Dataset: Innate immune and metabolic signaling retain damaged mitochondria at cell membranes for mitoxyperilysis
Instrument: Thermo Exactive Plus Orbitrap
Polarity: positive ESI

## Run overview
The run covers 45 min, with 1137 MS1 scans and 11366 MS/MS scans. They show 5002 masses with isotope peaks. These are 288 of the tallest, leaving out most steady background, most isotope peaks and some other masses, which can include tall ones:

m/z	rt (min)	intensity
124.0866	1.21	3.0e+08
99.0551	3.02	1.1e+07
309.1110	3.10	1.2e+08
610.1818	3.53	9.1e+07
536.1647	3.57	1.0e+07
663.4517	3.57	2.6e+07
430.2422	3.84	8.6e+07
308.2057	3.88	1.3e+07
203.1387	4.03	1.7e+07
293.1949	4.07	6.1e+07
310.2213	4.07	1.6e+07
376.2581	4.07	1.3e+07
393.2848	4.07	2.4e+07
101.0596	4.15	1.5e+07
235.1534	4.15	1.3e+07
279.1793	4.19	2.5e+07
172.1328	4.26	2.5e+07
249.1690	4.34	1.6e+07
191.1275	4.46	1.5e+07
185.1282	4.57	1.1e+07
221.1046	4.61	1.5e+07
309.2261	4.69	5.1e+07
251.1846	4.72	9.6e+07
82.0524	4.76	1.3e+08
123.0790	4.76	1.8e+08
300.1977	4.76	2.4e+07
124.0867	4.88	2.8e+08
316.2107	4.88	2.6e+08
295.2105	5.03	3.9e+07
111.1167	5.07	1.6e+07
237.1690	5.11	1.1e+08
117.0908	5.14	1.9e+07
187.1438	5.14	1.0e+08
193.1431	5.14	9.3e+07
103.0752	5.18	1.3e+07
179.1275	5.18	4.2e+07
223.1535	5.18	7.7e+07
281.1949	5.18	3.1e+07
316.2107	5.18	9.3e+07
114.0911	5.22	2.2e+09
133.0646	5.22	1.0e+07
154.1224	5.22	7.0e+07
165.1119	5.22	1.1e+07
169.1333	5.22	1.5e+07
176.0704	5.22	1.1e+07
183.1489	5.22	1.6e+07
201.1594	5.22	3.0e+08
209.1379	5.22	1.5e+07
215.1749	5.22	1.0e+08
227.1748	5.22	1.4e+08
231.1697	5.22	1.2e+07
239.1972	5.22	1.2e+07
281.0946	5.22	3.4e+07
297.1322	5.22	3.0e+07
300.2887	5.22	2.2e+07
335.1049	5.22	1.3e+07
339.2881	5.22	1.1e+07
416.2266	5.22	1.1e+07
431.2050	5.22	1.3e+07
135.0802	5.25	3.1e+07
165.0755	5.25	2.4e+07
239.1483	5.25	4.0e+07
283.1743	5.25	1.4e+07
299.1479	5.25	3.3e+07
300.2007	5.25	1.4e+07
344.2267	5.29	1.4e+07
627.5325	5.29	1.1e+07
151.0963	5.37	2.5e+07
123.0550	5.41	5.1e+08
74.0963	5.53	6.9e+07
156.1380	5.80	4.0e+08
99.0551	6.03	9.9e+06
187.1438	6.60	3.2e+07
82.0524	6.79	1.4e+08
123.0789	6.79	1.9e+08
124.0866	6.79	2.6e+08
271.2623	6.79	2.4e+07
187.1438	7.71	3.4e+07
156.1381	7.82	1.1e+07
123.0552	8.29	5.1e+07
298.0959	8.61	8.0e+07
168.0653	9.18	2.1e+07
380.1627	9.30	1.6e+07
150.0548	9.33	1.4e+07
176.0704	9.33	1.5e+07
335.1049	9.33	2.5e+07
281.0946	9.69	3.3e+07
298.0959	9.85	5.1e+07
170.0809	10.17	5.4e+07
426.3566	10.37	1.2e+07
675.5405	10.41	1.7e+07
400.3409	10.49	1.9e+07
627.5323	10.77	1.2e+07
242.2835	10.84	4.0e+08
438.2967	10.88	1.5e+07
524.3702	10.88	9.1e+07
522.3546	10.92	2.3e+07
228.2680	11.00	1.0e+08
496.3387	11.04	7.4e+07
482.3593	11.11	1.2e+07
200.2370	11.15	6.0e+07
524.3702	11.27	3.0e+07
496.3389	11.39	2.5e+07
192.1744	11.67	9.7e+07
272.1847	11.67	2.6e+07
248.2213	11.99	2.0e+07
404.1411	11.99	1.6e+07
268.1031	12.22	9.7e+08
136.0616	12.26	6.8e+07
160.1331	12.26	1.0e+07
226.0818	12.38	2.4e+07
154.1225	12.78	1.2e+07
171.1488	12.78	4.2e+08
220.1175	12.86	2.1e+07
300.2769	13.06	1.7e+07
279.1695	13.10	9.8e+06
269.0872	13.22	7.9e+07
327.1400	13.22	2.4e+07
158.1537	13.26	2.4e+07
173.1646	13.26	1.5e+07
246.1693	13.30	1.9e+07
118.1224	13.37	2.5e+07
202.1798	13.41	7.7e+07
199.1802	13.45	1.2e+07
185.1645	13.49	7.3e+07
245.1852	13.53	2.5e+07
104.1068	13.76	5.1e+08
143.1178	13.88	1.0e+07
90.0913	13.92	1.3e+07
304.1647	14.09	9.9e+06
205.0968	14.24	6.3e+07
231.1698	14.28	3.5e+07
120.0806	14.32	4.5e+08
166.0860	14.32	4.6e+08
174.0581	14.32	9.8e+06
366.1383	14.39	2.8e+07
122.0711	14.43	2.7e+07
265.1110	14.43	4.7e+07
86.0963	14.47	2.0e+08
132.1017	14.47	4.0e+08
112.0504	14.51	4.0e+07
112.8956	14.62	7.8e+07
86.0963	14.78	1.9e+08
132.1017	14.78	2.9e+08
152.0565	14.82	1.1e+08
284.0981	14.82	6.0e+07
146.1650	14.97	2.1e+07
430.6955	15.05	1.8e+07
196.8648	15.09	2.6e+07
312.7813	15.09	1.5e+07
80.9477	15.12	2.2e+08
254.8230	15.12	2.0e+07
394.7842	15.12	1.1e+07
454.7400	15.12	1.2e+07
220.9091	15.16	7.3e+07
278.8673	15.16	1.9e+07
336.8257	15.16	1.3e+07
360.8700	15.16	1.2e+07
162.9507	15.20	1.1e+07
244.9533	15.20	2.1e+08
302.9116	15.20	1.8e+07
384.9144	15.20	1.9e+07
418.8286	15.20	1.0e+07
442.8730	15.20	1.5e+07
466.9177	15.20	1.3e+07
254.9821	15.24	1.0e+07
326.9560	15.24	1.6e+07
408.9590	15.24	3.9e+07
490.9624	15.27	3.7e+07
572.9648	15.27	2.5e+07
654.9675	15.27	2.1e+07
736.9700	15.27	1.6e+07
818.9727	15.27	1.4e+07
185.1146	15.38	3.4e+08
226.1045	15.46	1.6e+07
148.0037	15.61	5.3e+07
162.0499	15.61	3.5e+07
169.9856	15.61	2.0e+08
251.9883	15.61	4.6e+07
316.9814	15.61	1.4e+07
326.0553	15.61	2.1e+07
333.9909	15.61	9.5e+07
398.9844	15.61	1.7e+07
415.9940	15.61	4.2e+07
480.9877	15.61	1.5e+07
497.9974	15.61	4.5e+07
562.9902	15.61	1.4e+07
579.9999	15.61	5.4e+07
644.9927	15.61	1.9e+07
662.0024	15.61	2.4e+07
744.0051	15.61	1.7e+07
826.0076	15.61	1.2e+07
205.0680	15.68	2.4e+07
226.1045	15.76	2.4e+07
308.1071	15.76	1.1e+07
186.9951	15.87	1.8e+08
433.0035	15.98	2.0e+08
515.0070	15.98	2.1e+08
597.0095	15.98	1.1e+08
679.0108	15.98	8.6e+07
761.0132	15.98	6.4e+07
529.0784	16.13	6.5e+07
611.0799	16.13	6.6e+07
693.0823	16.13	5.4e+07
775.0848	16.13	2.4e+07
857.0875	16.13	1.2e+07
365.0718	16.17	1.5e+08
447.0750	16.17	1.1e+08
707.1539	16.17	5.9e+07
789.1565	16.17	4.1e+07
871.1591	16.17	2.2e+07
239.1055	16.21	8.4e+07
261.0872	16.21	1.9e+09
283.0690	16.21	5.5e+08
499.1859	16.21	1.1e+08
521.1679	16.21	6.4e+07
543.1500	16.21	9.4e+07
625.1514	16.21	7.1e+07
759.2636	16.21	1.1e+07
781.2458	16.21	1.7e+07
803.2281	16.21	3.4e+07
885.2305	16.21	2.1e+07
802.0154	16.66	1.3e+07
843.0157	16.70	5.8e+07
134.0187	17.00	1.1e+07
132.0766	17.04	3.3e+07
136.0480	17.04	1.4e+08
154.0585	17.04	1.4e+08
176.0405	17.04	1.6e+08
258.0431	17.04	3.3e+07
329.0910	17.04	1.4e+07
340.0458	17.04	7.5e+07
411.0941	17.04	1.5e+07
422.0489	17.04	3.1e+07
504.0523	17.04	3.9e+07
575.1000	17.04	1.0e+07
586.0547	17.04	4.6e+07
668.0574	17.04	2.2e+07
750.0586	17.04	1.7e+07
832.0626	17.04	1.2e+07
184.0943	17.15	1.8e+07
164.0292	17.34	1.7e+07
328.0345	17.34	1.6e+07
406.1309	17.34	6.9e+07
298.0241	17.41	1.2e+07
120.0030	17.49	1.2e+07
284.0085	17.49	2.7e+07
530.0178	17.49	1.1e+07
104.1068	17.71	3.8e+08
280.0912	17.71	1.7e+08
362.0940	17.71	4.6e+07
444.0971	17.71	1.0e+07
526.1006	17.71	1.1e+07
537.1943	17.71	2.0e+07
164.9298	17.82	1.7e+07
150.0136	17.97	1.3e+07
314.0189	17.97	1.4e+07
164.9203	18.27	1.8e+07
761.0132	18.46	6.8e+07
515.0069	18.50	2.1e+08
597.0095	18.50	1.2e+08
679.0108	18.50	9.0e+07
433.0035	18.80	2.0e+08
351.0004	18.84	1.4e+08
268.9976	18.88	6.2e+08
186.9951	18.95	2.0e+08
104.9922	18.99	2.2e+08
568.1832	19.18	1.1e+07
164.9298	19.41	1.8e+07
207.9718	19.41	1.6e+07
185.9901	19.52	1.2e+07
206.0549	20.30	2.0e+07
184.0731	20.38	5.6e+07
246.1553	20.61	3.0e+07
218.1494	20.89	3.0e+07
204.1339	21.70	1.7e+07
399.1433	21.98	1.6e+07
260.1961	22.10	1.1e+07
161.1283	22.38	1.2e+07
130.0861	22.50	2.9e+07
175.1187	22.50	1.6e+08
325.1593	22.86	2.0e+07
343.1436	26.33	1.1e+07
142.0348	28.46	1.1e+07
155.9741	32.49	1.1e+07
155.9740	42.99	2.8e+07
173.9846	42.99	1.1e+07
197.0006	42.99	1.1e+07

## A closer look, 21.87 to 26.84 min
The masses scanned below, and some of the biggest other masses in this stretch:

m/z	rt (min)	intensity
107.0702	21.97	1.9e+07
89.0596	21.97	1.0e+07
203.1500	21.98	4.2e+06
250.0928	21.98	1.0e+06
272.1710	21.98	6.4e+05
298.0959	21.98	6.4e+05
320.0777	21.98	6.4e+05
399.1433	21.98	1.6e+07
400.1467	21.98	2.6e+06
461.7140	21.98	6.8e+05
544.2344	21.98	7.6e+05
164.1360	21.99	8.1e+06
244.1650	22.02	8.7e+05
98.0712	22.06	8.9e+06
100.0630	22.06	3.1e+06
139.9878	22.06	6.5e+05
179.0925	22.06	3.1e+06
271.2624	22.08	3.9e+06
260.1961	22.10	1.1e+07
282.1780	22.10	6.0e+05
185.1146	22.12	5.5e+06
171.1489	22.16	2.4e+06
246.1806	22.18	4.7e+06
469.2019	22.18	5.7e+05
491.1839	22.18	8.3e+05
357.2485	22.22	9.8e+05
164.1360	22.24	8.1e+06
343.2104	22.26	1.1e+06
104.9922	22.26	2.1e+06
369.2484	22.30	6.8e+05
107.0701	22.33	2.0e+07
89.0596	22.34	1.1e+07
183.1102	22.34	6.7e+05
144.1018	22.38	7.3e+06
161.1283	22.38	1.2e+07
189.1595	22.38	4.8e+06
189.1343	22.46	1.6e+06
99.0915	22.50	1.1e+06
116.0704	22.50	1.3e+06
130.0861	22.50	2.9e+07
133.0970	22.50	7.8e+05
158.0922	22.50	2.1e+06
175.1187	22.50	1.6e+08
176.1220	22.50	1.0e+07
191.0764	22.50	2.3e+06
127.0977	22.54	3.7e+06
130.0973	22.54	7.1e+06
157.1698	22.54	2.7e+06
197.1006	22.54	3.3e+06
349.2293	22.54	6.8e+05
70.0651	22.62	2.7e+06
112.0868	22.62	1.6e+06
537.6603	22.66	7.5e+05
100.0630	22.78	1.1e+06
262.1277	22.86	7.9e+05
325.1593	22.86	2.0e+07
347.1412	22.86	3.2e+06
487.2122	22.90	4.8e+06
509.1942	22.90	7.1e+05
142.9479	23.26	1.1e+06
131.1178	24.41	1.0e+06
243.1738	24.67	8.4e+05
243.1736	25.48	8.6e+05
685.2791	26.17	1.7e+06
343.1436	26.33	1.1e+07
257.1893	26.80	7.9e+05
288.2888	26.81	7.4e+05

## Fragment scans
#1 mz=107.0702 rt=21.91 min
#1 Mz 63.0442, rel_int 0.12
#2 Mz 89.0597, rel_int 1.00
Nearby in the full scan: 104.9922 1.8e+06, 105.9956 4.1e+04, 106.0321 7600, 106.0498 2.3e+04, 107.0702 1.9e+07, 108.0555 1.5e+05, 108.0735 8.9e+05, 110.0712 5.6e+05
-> [M+H]+ of C4H10O3, probably Diethylene glycol, OCCOCCO. Estimated probability 0.71.
Fragment ions: 63.0442 = C2H7O2+ loss of C2H4O; 89.0597 = C4H9O2+ loss of H2O
Chance of each structure for C4H10O3 [M+H]+: Diethylene glycol, OCCOCCO (0.71); not listed (0.29)

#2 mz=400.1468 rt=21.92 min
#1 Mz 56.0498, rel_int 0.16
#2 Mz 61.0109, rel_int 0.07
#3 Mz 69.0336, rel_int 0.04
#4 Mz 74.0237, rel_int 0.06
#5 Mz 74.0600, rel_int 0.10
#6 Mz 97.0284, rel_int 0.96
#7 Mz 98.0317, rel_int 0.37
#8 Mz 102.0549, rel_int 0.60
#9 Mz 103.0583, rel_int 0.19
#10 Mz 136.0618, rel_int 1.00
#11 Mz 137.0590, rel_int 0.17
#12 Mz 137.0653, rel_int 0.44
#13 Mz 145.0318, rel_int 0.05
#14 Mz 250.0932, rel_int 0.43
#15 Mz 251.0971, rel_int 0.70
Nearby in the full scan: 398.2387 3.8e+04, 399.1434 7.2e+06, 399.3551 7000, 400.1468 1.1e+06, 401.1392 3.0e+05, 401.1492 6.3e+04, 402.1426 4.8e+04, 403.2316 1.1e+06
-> The ion is C15H23N6O5S+. What was isolated is the M+1 isotope of that ion. Estimated probability 0.98.

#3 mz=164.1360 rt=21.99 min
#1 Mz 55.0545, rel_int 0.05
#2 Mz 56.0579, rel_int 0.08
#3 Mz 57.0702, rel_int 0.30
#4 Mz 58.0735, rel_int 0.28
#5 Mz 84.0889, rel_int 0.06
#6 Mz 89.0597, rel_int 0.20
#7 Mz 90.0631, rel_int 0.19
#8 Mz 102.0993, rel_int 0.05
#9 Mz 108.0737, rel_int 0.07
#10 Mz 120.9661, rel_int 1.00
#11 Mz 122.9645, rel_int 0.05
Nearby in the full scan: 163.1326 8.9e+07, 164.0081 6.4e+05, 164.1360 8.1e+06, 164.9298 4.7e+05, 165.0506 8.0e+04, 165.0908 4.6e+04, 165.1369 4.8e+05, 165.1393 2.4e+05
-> Unknown.

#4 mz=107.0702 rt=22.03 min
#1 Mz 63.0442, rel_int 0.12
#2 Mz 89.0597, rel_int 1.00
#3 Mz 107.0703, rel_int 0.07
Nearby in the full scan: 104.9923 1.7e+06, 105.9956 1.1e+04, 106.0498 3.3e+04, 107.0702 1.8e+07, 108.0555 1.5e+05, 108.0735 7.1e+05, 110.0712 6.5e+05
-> Ion C4H11O3+, likely [M+H]+ of C4H10O3; structure open. Estimated probability 0.77.
Fragment ions: 63.0442 = C2H7O2+ loss of C2H4O; 89.0597 = C4H9O2+ loss of H2O; 107.0703 = C4H11O3+ (precursor)
Chance of each structure for C4H10O3 [M+H]+: Diethylene glycol, OCCOCCO (0.39); 1,2,4-Butanetriol, OCCC(O)CO (0.20); 3-methoxypropane-1,2-diol, COCC(O)CO (0.09); 1-Deoxy-threitol, CC(O)C(O)CO (0.06); not listed (0.26)

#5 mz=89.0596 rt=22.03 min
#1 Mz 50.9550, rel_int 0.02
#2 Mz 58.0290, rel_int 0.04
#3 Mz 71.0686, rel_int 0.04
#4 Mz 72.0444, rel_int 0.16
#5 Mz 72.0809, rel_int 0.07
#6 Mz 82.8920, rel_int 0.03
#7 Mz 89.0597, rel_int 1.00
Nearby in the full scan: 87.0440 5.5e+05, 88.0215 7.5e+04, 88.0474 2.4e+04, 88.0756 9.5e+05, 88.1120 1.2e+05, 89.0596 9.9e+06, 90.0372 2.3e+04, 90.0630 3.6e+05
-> The ion is C4H9O2+. This ion alone may not settle the call.

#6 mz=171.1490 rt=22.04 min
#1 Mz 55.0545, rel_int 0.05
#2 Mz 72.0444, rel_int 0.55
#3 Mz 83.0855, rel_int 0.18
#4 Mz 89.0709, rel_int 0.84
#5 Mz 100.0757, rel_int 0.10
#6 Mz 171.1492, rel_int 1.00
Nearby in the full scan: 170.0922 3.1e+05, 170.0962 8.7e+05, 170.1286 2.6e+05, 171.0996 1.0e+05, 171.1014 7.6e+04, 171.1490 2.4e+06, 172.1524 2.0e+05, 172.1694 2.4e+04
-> Ion C9H19N2O+, likely [M+H]+ of C9H18N2O; structure open. Estimated probability 0.90.
Fragment ions: 55.0545 = C4H7+; 72.0444 = C3H6NO+ loss of C6H13N; 83.0855 = C6H11+ loss of C3H8N2O; 89.0709 = C3H9N2O+ loss of C6H10; 100.0757 = C5H10NO+ loss of C4H9N; 171.1492 = C9H19N2O+ (precursor)
Chance of each structure for C9H18N2O [M+H]+: 3-Cyclohexyl-1,1-dimethylurea, CN(C)C(=O)NC1CCCCC1 (0.28); not listed (0.72)

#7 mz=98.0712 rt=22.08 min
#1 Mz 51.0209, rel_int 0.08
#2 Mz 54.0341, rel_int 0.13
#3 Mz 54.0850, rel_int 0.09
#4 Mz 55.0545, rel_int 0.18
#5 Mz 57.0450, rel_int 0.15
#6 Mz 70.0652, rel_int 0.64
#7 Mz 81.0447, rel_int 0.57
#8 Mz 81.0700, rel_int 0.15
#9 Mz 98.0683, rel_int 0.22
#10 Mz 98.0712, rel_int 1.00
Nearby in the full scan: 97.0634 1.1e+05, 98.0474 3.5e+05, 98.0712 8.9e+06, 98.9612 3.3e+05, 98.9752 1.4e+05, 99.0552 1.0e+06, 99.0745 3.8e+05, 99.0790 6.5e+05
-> Ion C4H8N3+, likely [M+H]+ of C4H7N3; structure open.

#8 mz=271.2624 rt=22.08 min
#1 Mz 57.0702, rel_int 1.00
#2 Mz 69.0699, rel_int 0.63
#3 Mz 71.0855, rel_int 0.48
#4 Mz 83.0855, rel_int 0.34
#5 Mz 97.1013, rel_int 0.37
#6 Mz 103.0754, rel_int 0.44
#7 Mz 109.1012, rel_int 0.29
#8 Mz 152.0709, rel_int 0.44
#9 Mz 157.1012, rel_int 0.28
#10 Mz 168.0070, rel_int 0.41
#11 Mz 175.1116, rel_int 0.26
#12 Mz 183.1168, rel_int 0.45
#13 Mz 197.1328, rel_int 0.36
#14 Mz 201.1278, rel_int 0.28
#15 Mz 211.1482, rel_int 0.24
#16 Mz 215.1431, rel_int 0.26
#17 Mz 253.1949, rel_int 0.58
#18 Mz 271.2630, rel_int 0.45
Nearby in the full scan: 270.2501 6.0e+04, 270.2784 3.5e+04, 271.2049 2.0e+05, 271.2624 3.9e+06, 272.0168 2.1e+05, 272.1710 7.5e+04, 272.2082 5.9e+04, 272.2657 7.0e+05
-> Ion C17H35O2+, likely [M+H]+ of C17H34O2; structure open.

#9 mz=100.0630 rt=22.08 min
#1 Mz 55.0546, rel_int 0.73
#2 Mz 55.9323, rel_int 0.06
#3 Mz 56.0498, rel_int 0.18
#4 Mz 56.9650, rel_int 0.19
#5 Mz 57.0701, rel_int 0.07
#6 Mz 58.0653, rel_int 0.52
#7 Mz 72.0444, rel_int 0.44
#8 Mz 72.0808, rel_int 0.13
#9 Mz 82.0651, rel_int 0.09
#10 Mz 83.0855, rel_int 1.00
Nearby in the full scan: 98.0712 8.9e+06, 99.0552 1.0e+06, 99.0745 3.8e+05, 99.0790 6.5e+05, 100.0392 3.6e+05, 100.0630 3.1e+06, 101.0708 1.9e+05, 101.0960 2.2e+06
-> Small ions: 72.0444 C3H6NO+, 58.0653 C3H8N+, 56.0498 C3H6N+, 55.0546 C4H7+.

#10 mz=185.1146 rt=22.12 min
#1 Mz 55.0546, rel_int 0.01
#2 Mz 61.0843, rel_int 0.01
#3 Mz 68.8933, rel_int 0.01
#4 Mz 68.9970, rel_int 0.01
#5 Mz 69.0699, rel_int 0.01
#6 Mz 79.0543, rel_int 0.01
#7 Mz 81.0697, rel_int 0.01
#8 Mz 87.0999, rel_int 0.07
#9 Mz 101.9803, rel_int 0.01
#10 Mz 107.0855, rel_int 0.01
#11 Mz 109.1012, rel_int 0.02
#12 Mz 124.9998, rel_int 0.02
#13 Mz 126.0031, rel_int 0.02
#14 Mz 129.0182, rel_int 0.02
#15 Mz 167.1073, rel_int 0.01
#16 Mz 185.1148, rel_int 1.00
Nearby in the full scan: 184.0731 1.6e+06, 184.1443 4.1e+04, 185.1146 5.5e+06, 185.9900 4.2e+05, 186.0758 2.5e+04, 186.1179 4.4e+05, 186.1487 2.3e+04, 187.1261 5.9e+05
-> No confident match or formula.

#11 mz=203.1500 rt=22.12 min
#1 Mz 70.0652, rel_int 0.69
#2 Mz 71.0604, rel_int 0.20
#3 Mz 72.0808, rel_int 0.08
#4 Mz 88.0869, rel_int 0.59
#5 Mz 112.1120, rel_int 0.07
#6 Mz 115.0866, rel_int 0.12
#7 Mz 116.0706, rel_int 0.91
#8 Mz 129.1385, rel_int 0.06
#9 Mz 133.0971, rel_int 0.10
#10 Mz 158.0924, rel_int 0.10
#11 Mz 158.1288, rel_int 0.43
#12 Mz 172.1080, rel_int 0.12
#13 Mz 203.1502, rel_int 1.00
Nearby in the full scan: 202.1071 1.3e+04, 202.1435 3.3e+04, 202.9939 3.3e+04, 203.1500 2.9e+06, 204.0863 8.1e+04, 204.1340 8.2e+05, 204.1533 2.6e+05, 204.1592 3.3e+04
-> Tentatively Symmetric dimethylarginine, CN=C(NC)NCCCC(N)C(=O)O (C8H18N4O2, [M+H]+). Estimated probability 0.53.
Fragment ions: 70.0652 = C4H8N+; 71.0604 = C3H7N2+; 72.0808 = C4H10N+; 88.0869 = C3H10N3+; 112.1120 = C7H14N+ loss of CH5N3O2; 115.0866 = C5H11N2O+ loss of C3H8N2O; 116.0706 = C5H10NO2+ loss of C3H9N3; 129.1385 = C7H17N2+ loss of CH2N2O2; 133.0971 = C5H13N2O2+ loss of C3H6N2; 158.0924 = C6H12N3O2+ loss of C2H7N; 158.1288 = C7H16N3O+ loss of CH3NO; 172.1080 = C7H14N3O2+ loss of CH5N; 203.1502 = C8H19N4O2+ (precursor)
Chance of each structure for C8H18N4O2 [M+H]+: Symmetric dimethylarginine, CN=C(NC)NCCCC(N)C(=O)O (0.53); N,N-dimethylarginine, [H]N=C(NCCCC(N)C(=O)O)N(C)C (0.12); not listed (0.35)

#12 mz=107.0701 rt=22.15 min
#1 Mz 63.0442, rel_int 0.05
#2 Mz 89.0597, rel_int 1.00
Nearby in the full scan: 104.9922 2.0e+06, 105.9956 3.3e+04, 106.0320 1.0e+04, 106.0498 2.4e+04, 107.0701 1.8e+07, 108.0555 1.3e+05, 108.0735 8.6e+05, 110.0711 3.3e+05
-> Ion C4H11O3+, likely [M+H]+ of C4H10O3; structure open. Estimated probability 0.77.
Fragment ions: 63.0442 = C2H7O2+ loss of C2H4O; 89.0597 = C4H9O2+ loss of H2O
Chance of each structure for C4H10O3 [M+H]+: Diethylene glycol, OCCOCCO (0.39); 1,2,4-Butanetriol, OCCC(O)CO (0.22); 3-methoxypropane-1,2-diol, COCC(O)CO (0.09); 1-Deoxy-threitol, CC(O)C(O)CO (0.08); not listed (0.22)

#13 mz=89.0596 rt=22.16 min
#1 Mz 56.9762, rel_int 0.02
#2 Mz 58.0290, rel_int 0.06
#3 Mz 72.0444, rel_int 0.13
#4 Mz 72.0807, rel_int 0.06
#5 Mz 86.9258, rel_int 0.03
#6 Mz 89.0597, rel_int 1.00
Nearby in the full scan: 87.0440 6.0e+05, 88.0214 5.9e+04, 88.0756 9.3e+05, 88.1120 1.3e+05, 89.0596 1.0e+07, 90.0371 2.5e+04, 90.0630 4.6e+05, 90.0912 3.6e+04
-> Best ion formula, uncertain: C4H9O2+. This ion alone may not settle the call.

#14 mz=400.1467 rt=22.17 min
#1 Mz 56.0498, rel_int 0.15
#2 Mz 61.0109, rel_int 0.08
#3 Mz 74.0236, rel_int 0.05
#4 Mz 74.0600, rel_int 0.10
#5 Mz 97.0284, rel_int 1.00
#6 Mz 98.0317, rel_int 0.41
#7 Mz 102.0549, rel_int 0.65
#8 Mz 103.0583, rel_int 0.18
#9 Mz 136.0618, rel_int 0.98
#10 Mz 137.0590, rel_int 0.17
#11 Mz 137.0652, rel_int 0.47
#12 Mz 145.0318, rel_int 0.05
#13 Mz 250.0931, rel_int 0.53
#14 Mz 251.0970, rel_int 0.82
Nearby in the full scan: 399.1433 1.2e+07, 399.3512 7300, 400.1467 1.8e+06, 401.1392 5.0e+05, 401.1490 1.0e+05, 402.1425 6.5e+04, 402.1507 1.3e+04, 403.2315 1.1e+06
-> The ion is C15H23N6O5S+. What was isolated is the M+1 isotope of that ion. Estimated probability 0.98.

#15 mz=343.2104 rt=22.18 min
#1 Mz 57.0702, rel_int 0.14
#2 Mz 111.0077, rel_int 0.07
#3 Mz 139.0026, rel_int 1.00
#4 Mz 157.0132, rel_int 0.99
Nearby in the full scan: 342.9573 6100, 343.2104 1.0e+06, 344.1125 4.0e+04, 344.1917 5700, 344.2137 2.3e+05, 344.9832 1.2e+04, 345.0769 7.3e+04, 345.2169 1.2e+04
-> Tentatively tributyl (Z)-prop-1-ene-1,2,3-tricarboxylate, CCCCOC(=O)C=C(CC(=O)OCCCC)C(=O)OCCCC or a related isomer (C18H30O6, [M+H]+). Estimated probability 0.53.
Fragment ions: 57.0702 = C4H9+; 111.0077 = C5H3O3+; 157.0132 = C6H5O5+

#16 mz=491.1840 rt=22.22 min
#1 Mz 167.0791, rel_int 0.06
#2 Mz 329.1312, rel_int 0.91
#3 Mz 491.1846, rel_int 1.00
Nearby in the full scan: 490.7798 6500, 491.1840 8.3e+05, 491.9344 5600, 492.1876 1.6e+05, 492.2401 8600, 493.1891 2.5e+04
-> Best ion formula, uncertain: C18H32N2NaO12+. This ion alone may not settle the call. Estimated probability 0.72.
Fragment ions: 167.0791 = C6H12N2NaO2+; 329.1312 = C12H22N2NaO7+; 491.1846 = C18H32N2NaO12+ (precursor)

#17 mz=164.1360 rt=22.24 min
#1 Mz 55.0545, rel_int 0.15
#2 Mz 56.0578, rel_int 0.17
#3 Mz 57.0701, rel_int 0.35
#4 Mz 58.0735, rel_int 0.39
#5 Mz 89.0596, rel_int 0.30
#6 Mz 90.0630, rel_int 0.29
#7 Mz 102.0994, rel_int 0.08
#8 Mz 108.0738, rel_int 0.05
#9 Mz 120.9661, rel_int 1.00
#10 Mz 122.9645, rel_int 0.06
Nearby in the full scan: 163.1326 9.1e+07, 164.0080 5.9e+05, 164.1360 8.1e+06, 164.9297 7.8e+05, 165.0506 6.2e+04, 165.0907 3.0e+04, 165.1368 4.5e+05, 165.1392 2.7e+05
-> No confident match or formula.

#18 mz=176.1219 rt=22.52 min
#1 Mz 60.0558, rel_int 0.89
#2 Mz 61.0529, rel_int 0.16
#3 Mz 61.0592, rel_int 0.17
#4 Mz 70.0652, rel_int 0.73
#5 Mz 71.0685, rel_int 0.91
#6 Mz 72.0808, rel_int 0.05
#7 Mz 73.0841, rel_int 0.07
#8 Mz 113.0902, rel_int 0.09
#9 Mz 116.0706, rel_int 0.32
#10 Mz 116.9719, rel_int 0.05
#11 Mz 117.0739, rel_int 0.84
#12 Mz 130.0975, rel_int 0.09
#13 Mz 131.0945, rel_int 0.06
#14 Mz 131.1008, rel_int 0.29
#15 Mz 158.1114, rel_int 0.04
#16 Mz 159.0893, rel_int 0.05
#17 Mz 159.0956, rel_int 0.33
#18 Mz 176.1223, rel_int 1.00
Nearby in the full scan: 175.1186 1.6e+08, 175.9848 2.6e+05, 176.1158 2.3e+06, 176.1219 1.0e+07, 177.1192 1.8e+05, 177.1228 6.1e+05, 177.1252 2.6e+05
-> The ion is C6H15N4O2+. What was isolated is the M+1 isotope of that ion.

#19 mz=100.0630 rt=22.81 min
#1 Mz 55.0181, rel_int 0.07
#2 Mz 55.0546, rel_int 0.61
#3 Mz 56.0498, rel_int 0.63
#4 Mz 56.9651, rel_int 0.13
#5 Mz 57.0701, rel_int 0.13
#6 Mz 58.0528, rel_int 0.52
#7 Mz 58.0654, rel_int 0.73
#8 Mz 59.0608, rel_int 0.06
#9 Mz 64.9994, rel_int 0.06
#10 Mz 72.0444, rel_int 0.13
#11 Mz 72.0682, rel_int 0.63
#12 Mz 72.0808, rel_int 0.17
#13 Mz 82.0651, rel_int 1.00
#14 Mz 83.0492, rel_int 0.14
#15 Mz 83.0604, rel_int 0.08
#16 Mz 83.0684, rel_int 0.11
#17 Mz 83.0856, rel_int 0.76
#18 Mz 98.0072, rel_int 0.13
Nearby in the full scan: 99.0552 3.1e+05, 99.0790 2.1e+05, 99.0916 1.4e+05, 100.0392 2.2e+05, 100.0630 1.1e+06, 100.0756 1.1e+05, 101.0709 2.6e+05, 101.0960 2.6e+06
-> Neutral losses: CO to 72.0682, C2H2O to 58.0528. Small ions: 83.0604 C4H7N2+, 72.0444 C3H6NO+, 59.0608 C2H7N2+, 58.0654 C3H8N+, 56.0498 C3H6N+, 55.0546 C4H7+, 55.0181 C3H3O+.

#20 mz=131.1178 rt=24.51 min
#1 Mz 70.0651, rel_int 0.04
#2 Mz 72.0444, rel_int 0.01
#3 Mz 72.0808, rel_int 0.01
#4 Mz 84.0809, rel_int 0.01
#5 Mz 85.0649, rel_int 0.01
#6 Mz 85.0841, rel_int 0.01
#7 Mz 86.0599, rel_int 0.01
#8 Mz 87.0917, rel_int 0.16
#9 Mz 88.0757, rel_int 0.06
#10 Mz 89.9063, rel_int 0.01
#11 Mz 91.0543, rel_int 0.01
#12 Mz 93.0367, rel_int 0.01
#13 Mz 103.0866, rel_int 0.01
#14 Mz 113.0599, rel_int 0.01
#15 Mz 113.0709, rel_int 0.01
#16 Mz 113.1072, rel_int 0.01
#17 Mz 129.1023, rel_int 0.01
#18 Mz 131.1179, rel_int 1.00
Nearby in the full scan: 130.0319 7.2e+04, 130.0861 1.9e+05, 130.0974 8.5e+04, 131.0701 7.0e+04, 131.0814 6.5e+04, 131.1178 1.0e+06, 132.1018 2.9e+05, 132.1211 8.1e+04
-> Tentatively 1-Piperazineethanol, OCCN1CCNCC1 or a related isomer (C6H14N2O, [M+H]+). Estimated probability 0.59.
Fragment ions: 70.0651 = C4H8N+ loss of C2H7NO; 72.0444 = C3H6NO+ loss of C3H9N; 72.0808 = C4H10N+ loss of C2H5NO; 84.0809 = C5H10N+ loss of CH5NO; 85.0649 = C5H9O+ loss of CH6N2; 86.0599 = C4H8NO+ loss of C2H7N; 87.0917 = C4H11N2+ loss of C2H4O; 88.0757 = C4H10NO+ loss of C2H5N; 103.0866 = C4H11N2O+ loss of C2H4; 113.1072 = C6H13N2+ loss of H2O; 131.1179 = C6H15N2O+ (precursor)
Chance of each structure for C6H14N2O [M+H]+: 1-Piperazineethanol, OCCN1CCNCC1 (0.34); not listed (0.66)

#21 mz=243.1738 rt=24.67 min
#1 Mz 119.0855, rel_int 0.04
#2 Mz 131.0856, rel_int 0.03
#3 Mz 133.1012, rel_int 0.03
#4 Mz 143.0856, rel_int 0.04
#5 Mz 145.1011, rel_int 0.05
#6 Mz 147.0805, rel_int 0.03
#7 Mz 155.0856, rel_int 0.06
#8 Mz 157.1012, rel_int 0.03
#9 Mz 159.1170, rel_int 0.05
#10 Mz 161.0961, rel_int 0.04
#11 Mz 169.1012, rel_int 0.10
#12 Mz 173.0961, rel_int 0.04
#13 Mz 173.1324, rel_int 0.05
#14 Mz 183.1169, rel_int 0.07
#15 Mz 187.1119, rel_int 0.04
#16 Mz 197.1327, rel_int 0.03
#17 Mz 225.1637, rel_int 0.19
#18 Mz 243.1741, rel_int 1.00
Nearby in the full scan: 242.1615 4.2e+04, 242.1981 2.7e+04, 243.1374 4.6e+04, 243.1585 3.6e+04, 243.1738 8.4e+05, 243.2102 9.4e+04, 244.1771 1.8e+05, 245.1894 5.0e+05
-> The ion is C17H23O+. Estimated probability 1.00.
Fragment ions: 119.0855 = C9H11+; 131.0856 = C10H11+; 133.1012 = C10H13+; 143.0856 = C11H11+; 145.1011 = C11H13+ loss of C6H10O; 147.0805 = C10H11O+ loss of C7H12; 155.0856 = C12H11+ loss of C5H12O; 157.1012 = C12H13+ loss of C5H10O; 159.1170 = C12H15+ loss of C5H8O; 161.0961 = C11H13O+ loss of C6H10; 169.1012 = C13H13+ loss of C4H10O; 173.0961 = C12H13O+ loss of C5H10; 173.1324 = C13H17+ loss of C4H6O; 183.1169 = C14H15+ loss of C3H8O; 187.1119 = C13H15O+ loss of C4H8; 197.1327 = C15H17+ loss of C2H6O; 225.1637 = C17H21+ loss of H2O; 243.1741 = C17H23O+ (precursor)
Chance of each structure: falcarindiol, C=CC(O)C#CC#CC(O)C=CCCCCCCC as [M+H-H2O]+ (0.06); 1,1,4a,6-tetramethyl-2,3,4,9a-tetrahydrofluoren-9-one, Cc1ccc2c(c1)C1(C)CCCC(C)(C)C1C2=O as [M+H]+ (0.05); not listed (0.89)

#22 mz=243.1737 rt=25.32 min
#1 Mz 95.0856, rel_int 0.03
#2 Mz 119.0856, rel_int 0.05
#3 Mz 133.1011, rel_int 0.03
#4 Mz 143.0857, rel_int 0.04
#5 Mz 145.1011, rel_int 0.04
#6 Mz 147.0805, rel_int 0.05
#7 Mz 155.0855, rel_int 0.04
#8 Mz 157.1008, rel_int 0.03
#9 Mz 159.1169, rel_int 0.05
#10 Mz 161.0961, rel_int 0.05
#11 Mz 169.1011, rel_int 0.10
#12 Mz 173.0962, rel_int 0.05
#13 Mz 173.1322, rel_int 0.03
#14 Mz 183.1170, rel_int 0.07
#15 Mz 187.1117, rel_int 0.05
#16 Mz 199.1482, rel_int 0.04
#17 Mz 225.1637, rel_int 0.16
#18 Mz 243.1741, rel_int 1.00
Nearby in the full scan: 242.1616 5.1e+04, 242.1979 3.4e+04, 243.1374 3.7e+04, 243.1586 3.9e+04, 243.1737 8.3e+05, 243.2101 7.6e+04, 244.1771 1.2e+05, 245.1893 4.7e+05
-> The ion is C17H23O+. Estimated probability 1.00.
Fragment ions: 95.0856 = C7H11+; 119.0856 = C9H11+; 133.1011 = C10H13+; 143.0857 = C11H11+; 145.1011 = C11H13+ loss of C6H10O; 147.0805 = C10H11O+ loss of C7H12; 155.0855 = C12H11+ loss of C5H12O; 157.1008 = C12H13+ loss of C5H10O; 159.1169 = C12H15+ loss of C5H8O; 161.0961 = C11H13O+ loss of C6H10; 169.1011 = C13H13+ loss of C4H10O; 173.0962 = C12H13O+ loss of C5H10; 173.1322 = C13H17+ loss of C4H6O; 183.1170 = C14H15+ loss of C3H8O; 187.1117 = C13H15O+ loss of C4H8; 199.1482 = C15H19+ loss of C2H4O; 225.1637 = C17H21+ loss of H2O; 243.1741 = C17H23O+ (precursor)
Chance of each structure: falcarindiol, C=CC(O)C#CC#CC(O)C=CCCCCCCC as [M+H-H2O]+ (0.06); 1,1,4a,6-tetramethyl-2,3,4,9a-tetrahydrofluoren-9-one, Cc1ccc2c(c1)C1(C)CCCC(C)(C)C1C2=O as [M+H]+ (0.05); not listed (0.89)

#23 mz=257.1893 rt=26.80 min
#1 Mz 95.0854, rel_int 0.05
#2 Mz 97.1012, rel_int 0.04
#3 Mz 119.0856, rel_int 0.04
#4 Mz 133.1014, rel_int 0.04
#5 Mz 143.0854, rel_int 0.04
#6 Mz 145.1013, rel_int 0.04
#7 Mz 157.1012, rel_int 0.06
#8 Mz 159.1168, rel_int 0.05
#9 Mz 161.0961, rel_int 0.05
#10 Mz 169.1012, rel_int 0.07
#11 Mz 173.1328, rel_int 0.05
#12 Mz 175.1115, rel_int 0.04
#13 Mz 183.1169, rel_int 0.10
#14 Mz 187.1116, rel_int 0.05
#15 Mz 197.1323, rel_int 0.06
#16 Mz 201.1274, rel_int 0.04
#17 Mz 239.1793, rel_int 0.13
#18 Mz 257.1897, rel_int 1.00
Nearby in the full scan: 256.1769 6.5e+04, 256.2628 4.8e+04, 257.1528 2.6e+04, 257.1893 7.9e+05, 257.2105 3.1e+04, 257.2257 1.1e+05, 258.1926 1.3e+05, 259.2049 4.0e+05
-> The ion is C18H25O+. Estimated probability 0.99.
Fragment ions: 95.0854 = C7H11+; 97.1012 = C7H13+; 119.0856 = C9H11+; 133.1014 = C10H13+; 143.0854 = C11H11+; 145.1013 = C11H13+; 157.1012 = C12H13+; 159.1168 = C12H15+ loss of C6H10O; 161.0961 = C11H13O+ loss of C7H12; 169.1012 = C13H13+ loss of C5H12O; 173.1328 = C13H17+ loss of C5H8O; 175.1115 = C12H15O+ loss of C6H10; 183.1169 = C14H15+ loss of C4H10O; 187.1116 = C13H15O+ loss of C5H10; 197.1323 = C15H17+ loss of C3H8O; 201.1274 = C14H17O+ loss of C4H8; 239.1793 = C18H23+ loss of H2O; 257.1897 = C18H25O+ (precursor)

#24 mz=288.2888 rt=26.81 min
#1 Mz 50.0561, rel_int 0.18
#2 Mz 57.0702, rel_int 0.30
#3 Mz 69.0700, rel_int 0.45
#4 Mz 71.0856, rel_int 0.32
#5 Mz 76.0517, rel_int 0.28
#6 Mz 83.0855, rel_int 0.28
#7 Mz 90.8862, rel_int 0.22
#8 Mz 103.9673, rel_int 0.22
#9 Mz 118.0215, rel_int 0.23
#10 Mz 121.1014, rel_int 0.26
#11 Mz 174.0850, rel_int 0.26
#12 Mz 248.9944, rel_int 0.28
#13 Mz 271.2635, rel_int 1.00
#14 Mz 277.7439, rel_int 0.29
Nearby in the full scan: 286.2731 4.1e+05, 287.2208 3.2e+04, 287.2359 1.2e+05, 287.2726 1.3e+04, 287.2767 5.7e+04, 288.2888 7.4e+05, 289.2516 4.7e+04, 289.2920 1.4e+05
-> The ion is C17H38NO2+. Estimated probability 0.99.
Fragment ions: 57.0702 = C4H9+; 69.0700 = C5H9+; 71.0856 = C5H11+; 83.0855 = C6H11+; 121.1014 = C9H13+; 271.2635 = C17H35O2+ loss of NH3
Chance of each structure for C17H34O2 [M+NH4]+: FA 17:0, CCCCCCCCCCCCCCCCC(=O)O (0.32); not listed (0.68)

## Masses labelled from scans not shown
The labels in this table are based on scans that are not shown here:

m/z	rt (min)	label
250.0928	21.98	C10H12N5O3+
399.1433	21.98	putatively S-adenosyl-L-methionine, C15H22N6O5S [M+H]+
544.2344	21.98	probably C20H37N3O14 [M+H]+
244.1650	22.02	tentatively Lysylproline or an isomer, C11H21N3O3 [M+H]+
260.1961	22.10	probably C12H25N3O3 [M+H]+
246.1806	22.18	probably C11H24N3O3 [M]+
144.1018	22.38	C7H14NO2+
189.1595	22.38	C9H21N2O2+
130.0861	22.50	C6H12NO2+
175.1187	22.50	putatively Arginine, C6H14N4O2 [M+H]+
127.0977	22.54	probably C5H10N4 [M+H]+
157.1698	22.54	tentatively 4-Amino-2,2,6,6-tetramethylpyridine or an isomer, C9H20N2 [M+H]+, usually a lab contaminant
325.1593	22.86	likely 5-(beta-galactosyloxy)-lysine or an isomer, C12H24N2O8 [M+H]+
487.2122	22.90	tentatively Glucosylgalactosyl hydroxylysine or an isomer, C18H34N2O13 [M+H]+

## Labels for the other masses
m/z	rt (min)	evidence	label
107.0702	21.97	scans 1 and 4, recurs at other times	likely Diethylene glycol, C4H10O3 [M+H]+, usually a lab contaminant (perhaps background, or a peak's tail)
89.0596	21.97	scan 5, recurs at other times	probably C4H9O2+ (perhaps background, or a peak's tail)
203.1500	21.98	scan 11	tentatively Symmetric dimethylarginine, C8H18N4O2 [M+H]+
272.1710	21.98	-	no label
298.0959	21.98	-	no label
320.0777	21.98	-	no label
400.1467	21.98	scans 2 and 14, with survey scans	probably an isotope peak of 399.1433
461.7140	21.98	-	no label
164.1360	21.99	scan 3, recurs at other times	no label (perhaps background, or a peak's tail)
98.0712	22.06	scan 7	probably C4H7N3 [M+H]+
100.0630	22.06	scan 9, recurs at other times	no label (perhaps background, or a peak's tail)
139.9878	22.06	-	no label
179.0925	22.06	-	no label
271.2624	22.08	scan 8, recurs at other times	probably C17H34O2 [M+H]+ (perhaps background, or a peak's tail)
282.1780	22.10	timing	probably [M+Na]+ of the molecule that gives 260.1961 (C12H25N3O3)
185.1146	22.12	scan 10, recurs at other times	no label (perhaps background, or a peak's tail)
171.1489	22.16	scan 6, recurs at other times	probably C9H18N2O [M+H]+ (perhaps background, or a peak's tail)
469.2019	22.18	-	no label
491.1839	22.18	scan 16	tentatively C18H32N2NaO12+
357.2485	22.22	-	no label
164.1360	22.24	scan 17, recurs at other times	no label (perhaps background, or a peak's tail)
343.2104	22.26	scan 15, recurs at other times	tentatively tributyl (Z)-prop-1-ene-1,2,3-tricarboxylate or an isomer, C18H30O6 [M+H]+, usually a lab contaminant (perhaps background, or a peak's tail)
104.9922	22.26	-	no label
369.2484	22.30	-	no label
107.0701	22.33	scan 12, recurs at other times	probably C4H10O3 [M+H]+ (perhaps background, or a peak's tail)
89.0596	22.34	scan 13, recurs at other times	tentatively C4H9O2+ (perhaps background, or a peak's tail)
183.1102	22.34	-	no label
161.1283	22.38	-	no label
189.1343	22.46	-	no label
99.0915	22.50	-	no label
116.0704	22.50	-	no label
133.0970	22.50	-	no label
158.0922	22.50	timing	probably [M+H-NH3]+ of the molecule that gives 175.1187 (putatively Arginine)
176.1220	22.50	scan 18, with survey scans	probably an isotope peak of 175.1187
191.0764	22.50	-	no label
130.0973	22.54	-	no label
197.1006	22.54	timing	probably [M+Na]+ of the molecule that gives 175.1187 (putatively Arginine)
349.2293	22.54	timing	probably [2M+H]+ of the molecule that gives 175.1187 (putatively Arginine)
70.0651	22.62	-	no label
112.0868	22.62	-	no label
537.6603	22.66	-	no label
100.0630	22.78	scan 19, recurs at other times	no label (perhaps background, or a peak's tail)
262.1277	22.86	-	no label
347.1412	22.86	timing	probably [M+Na]+ of the molecule that gives 325.1593 (likely 5-(beta-galactosyloxy)-lysine or an isomer)
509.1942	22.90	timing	probably [M+Na]+ of the molecule that gives 487.2122 (tentatively Glucosylgalactosyl hydroxylysine or an isomer)
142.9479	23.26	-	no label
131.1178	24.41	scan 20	tentatively 1-Piperazineethanol or an isomer, C6H14N2O [M+H]+, usually a lab contaminant
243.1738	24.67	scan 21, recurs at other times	C17H23O+ (perhaps background, or a peak's tail)
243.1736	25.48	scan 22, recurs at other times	C17H23O+ (perhaps background, or a peak's tail)
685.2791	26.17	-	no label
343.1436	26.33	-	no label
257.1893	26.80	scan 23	C18H25O+
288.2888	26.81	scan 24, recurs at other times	C17H38NO2+ (perhaps background, or a peak's tail)

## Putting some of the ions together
- At 22.10 min, 2 masses probably come from one molecule, C12H25N3O3: 260.1961 [M+H]+ and 282.1780 [M+Na]+.
- At 22.50 min, 4 masses probably come from one molecule, putatively Arginine (C6H14N4O2): 175.1187 [M+H]+, 197.1006 [M+Na]+, 349.2293 [2M+H]+ and 158.0922 [M+H-NH3]+.
- At 22.86 min, 2 masses probably come from one molecule, likely 5-(beta-galactosyloxy)-lysine or an isomer (C12H24N2O8): 325.1593 [M+H]+ and 347.1412 [M+Na]+.
- At 22.90 min, 2 masses probably come from one molecule, tentatively Glucosylgalactosyl hydroxylysine or an isomer (C18H34N2O13): 487.2122 [M+H]+ and 509.1942 [M+Na]+.